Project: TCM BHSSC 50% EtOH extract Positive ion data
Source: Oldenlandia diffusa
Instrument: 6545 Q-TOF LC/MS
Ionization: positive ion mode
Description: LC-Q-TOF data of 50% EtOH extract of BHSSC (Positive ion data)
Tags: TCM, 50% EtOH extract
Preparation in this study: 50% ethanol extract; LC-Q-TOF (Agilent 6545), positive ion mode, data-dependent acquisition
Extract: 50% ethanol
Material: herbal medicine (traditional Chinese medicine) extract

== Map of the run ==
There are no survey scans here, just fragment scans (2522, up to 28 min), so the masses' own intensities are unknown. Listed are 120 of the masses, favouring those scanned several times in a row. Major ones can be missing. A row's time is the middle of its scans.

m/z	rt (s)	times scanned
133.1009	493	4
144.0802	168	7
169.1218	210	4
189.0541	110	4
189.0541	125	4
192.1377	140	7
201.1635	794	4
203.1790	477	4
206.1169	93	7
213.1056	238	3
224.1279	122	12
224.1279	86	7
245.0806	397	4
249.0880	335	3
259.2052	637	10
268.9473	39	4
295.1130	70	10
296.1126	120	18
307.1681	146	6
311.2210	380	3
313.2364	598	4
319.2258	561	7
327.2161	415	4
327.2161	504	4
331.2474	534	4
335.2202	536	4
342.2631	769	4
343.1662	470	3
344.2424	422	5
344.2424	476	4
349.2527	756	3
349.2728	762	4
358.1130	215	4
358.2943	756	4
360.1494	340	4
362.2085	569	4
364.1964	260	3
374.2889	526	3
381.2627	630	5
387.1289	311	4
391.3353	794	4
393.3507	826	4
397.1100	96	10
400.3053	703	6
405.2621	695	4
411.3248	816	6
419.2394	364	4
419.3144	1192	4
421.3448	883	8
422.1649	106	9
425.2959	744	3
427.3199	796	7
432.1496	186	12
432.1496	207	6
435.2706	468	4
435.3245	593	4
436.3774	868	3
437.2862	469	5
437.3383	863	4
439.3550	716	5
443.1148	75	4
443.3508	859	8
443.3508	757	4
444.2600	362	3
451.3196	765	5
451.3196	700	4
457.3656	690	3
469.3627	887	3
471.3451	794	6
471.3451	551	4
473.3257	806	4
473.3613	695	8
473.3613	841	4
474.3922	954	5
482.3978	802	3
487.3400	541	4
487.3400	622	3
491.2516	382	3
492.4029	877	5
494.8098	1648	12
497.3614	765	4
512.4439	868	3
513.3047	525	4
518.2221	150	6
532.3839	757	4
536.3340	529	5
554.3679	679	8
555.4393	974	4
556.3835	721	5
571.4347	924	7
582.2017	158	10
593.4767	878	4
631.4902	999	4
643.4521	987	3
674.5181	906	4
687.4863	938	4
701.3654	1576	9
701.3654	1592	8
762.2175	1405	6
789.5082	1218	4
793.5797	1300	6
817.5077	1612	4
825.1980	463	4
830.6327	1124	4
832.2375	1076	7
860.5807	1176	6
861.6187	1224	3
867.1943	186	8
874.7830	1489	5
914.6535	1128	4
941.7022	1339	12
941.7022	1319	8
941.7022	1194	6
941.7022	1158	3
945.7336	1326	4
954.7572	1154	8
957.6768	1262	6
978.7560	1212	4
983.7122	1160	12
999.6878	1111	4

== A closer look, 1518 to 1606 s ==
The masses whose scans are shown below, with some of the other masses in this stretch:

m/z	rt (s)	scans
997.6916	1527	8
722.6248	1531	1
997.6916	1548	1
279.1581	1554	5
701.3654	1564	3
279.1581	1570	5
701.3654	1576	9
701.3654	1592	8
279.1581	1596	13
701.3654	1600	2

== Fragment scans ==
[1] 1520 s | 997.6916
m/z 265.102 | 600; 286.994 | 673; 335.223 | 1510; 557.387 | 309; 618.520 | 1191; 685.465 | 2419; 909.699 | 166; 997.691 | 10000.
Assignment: Assigned ions: 557.387 C27H57O11+, 335.223 C20H31O4+. Best ion formula, uncertain: C57H98NaO12+.

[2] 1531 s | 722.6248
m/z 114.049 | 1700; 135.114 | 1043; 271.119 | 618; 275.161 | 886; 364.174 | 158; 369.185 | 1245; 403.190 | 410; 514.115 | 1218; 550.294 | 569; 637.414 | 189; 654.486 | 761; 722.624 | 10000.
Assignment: The ion is C42H85NNaO6+. Another ion of the same compound would help confirm this.

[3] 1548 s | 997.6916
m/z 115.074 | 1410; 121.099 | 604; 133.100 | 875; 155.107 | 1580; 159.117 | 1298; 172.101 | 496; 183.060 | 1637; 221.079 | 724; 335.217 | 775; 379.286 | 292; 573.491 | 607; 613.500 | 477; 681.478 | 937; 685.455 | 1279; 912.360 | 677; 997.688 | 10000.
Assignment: Fragments with one fitting formula: 159.117 C12H15+, 155.107 C9H15O2+.

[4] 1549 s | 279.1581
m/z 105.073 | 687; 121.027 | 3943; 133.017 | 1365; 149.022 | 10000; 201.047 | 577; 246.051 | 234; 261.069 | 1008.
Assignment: Assigned product ions: 149.022 C8H5O3+, 121.027 C7H5O2+. Ion C16H23O4+, likely [M+H]+ of C16H22O4; structure open.
Candidates for C16H22O4 [M+H]+, with the chance of each:
Dibutyl phthalate, CCCCOC(=O)c1ccccc1C(=O)OCCCC: 0.47
Diisobutyl phthalate, CC(C)COC(=O)c1ccccc1C(=O)OCC(C)C: 0.06
something else: 0.47

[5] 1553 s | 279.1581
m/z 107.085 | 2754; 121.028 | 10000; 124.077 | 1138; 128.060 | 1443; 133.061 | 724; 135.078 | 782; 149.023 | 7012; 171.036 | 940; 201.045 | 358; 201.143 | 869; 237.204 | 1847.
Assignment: Fragments: 149.023 C8H5O3+, 121.028 C7H5O2+, 107.085 C8H11+. Ion C16H23O4+, likely [M+H]+ of C16H22O4; structure open.

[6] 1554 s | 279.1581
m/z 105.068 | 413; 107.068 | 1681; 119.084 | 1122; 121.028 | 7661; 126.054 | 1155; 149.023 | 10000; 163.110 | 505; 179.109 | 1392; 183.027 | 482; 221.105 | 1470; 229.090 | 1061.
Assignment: Peaks explained: 163.110 C11H15O+, 149.023 C8H5O3+, 121.028 C7H5O2+, 119.084 C9H11+, 105.068 C8H9+. Ion C16H23O4+, likely [M+H]+ of C16H22O4; structure open. Likely class: Benzene and substituted derivatives.
Candidates for C16H22O4 [M+H]+, with the chance of each:
Dibutyl phthalate, CCCCOC(=O)c1ccccc1C(=O)OCCCC: 0.47
Diisobutyl phthalate, CC(C)COC(=O)c1ccccc1C(=O)OCC(C)C: 0.06
something else: 0.47

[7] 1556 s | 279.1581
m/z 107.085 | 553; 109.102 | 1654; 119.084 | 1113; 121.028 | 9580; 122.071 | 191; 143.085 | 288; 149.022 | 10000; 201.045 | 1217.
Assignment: Peaks explained: 149.022 C8H5O3+, 121.028 C7H5O2+, 119.084 C9H11+. [M+H]+ of C16H22O4; probably Dibutyl phthalate, CCCCOC(=O)c1ccccc1C(=O)OCCCC or a near isomer.

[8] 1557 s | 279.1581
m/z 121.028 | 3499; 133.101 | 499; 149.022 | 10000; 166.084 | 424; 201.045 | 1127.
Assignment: Peaks explained: 149.022 C8H5O3+, 121.028 C7H5O2+. Ion C16H23O4+, likely [M+H]+ of C16H22O4; structure open.
Candidates for C16H22O4 [M+H]+, with the chance of each:
Dibutyl phthalate, CCCCOC(=O)c1ccccc1C(=O)OCCCC: 0.32
Diisobutyl phthalate, CC(C)COC(=O)c1ccccc1C(=O)OCC(C)C: 0.08
something else: 0.60

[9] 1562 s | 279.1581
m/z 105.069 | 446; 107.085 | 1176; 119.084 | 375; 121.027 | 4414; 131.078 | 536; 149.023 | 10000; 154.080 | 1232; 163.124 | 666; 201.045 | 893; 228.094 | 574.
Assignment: Assigned product ions: 149.023 C8H5O3+, 121.027 C7H5O2+, 107.085 C8H11+, 105.069 C8H9+. Ion C16H23O4+, likely [M+H]+ of C16H22O4; structure open.
Candidates for C16H22O4 [M+H]+, with the chance of each:
Dibutyl phthalate, CCCCOC(=O)c1ccccc1C(=O)OCCCC: 0.47
Diisobutyl phthalate, CC(C)COC(=O)c1ccccc1C(=O)OCC(C)C: 0.07
something else: 0.46

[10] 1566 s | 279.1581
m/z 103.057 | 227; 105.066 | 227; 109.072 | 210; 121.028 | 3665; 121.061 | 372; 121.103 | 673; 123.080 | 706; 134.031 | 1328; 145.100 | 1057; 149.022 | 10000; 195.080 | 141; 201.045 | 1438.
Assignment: Peaks explained: 149.022 C8H5O3+, 145.100 C11H13+, 123.080 C8H11O+, 121.028 C7H5O2+. Ion C16H23O4+, likely [M+H]+ of C16H22O4; structure open.
Candidates for C16H22O4 [M+H]+, with the chance of each:
Dibutyl phthalate, CCCCOC(=O)c1ccccc1C(=O)OCCCC: 0.44
Diisobutyl phthalate, CC(C)COC(=O)c1ccccc1C(=O)OCC(C)C: 0.07
something else: 0.49

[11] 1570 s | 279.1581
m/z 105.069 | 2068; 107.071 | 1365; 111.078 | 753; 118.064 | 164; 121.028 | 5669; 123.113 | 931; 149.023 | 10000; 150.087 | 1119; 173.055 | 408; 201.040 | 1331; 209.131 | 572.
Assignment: Peaks explained: 149.023 C8H5O3+, 121.028 C7H5O2+, 105.069 C8H9+. [M+H]+ of C16H22O4; a weak lead is Dibutyl phthalate, CCCCOC(=O)c1ccccc1C(=O)OCCCC or something close to it.

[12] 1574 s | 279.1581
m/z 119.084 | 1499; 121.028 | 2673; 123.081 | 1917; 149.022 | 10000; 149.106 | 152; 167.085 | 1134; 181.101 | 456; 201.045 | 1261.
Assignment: Assigned ions: 181.101 C14H13+, 167.085 C13H11+, 149.022 C8H5O3+, 121.028 C7H5O2+, 119.084 C9H11+. [M+H]+ of C16H22O4; a weak lead is Dibutyl phthalate, CCCCOC(=O)c1ccccc1C(=O)OCCCC or something close to it.

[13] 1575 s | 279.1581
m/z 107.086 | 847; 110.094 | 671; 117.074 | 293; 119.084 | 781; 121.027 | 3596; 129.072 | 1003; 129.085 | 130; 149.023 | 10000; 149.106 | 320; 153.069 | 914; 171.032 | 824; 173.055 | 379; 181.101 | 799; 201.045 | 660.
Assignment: Fragments: 153.069 C12H9+, 149.023 C8H5O3+, 121.027 C7H5O2+. Ion C16H23O4+, likely [M+H]+ of C16H22O4; structure open. Likely class: Benzene and substituted derivatives.
Candidates for C16H22O4 [M+H]+, with the chance of each:
Dibutyl phthalate, CCCCOC(=O)c1ccccc1C(=O)OCCCC: 0.44
Diisobutyl phthalate, CC(C)COC(=O)c1ccccc1C(=O)OCC(C)C: 0.06
something else: 0.50

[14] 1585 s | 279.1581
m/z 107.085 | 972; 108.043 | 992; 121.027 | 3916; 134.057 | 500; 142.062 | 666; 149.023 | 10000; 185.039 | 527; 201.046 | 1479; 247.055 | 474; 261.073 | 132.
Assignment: Fragment formulas: 149.023 C8H5O3+, 121.027 C7H5O2+, 107.085 C8H11+. [M+H]+ of C16H22O4; probably Dibutyl phthalate, CCCCOC(=O)c1ccccc1C(=O)OCCCC or a near isomer.

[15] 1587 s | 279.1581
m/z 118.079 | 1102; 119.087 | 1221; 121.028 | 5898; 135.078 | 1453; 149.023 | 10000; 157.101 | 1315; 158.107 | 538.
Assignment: Peaks explained: 149.023 C8H5O3+, 121.028 C7H5O2+. [M+H]+ of C16H22O4; a weak lead is Dibutyl phthalate, CCCCOC(=O)c1ccccc1C(=O)OCCCC or something close to it.

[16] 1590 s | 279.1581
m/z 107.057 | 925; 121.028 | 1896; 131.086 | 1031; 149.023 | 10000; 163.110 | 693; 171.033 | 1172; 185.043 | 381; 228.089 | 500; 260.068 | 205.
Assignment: Peaks explained: 149.023 C8H5O3+, 131.086 C10H11+, 121.028 C7H5O2+. [M+H]+ of C16H22O4; a weak lead is Dibutyl phthalate, CCCCOC(=O)c1ccccc1C(=O)OCCCC or something close to it. Likely class: Benzene and substituted derivatives.

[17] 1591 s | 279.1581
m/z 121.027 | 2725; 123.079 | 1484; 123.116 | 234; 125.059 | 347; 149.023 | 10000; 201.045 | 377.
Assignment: Fragment formulas: 149.023 C8H5O3+, 123.079 C8H11O+, 121.027 C7H5O2+. Ion C16H23O4+, likely [M+H]+ of C16H22O4; structure open.
Candidates for C16H22O4 [M+H]+, with the chance of each:
Dibutyl phthalate, CCCCOC(=O)c1ccccc1C(=O)OCCCC: 0.47
Diisobutyl phthalate, CC(C)COC(=O)c1ccccc1C(=O)OCC(C)C: 0.07
something else: 0.46

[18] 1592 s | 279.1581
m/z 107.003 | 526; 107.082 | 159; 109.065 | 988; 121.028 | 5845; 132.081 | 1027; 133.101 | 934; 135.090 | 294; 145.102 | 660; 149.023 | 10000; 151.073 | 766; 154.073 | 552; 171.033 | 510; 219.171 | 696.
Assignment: Fragment formulas: 149.023 C8H5O3+, 121.028 C7H5O2+. Ion C16H23O4+, likely [M+H]+ of C16H22O4; structure open.
Candidates for C16H22O4 [M+H]+, with the chance of each:
Dibutyl phthalate, CCCCOC(=O)c1ccccc1C(=O)OCCCC: 0.44
Diisobutyl phthalate, CC(C)COC(=O)c1ccccc1C(=O)OCC(C)C: 0.08
MEHP, CCCCC(CC)COC(=O)c1ccccc1C(=O)O: 0.03
Butyl isobutyl phthalate, CCCCOC(=O)c1ccccc1C(=O)OCC(C)C: 0.03
Octyl hydrogen phthalate, CCCCCCCCOC(=O)c1ccccc1C(=O)O: 0.03
something else: 0.39

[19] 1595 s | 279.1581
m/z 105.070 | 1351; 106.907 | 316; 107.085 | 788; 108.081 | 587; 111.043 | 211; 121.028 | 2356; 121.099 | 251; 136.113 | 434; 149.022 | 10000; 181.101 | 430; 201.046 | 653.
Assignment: [M+H]+ of C16H22O4; a weak lead is Dibutyl phthalate, CCCCOC(=O)c1ccccc1C(=O)OCCCC or something close to it. Likely class: Benzene and substituted derivatives.

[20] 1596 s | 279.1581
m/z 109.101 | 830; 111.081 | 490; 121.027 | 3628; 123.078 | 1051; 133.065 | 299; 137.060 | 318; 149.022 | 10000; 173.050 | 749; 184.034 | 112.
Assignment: Assigned product ions: 149.022 C8H5O3+, 121.027 C7H5O2+, 109.101 C8H13+. [M+H]+ of C16H22O4; probably Dibutyl phthalate, CCCCOC(=O)c1ccccc1C(=O)OCCCC or a near isomer. Likely class: Benzene and substituted derivatives.

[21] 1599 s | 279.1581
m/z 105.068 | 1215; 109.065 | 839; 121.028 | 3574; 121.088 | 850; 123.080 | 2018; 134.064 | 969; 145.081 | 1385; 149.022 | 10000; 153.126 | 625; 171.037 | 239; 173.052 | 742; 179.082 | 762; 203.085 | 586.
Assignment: Ion C16H23O4+, likely [M+H]+ of C16H22O4; structure open.

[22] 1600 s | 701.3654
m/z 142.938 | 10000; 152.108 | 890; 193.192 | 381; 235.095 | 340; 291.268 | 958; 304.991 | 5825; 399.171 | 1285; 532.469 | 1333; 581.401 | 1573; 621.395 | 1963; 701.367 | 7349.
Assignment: Mass differences fit HPO3 to 621.395. Fragments with one fitting formula: 152.108 C9H14NO+.

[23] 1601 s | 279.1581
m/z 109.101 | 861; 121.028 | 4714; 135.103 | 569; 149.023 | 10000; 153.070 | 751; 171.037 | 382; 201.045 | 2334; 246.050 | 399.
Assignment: [M+H]+ of C16H22O4; probably Dibutyl phthalate, CCCCOC(=O)c1ccccc1C(=O)OCCCC or a near isomer.

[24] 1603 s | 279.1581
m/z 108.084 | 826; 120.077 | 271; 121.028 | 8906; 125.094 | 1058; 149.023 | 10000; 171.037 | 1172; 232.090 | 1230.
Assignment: Assigned ions: 149.023 C8H5O3+, 125.094 C8H13O+, 121.028 C7H5O2+. [M+H]+ of C16H22O4; a weak lead is Dibutyl phthalate, CCCCOC(=O)c1ccccc1C(=O)OCCCC or something close to it.

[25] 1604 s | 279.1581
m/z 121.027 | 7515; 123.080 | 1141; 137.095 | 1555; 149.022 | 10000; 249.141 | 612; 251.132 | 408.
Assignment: Fragments: 149.022 C8H5O3+, 121.027 C7H5O2+. [M+H]+ of C16H22O4; a weak lead is Dibutyl phthalate, CCCCOC(=O)c1ccccc1C(=O)OCCCC or something close to it.

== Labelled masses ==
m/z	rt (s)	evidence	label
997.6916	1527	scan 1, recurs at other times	tentatively C57H98NaO12+ (perhaps background, or a peak's tail)
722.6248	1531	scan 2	probably C42H85NNaO6+
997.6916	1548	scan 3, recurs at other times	unlabelled (perhaps background, or a peak's tail)
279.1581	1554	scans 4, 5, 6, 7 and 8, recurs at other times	likely Dibutyl phthalate or an isomer, C16H22O4 [M+H]+, usually a lab contaminant (perhaps background, or a peak's tail)
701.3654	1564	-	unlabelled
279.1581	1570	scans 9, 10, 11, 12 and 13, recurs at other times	tentatively Dibutyl phthalate or an isomer, C16H22O4 [M+H]+, usually a lab contaminant (perhaps background, or a peak's tail)
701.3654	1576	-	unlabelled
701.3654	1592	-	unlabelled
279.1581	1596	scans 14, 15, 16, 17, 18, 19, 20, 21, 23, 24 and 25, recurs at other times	likely Dibutyl phthalate or an isomer, C16H22O4 [M+H]+, usually a lab contaminant (perhaps background, or a peak's tail)
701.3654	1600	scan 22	unlabelled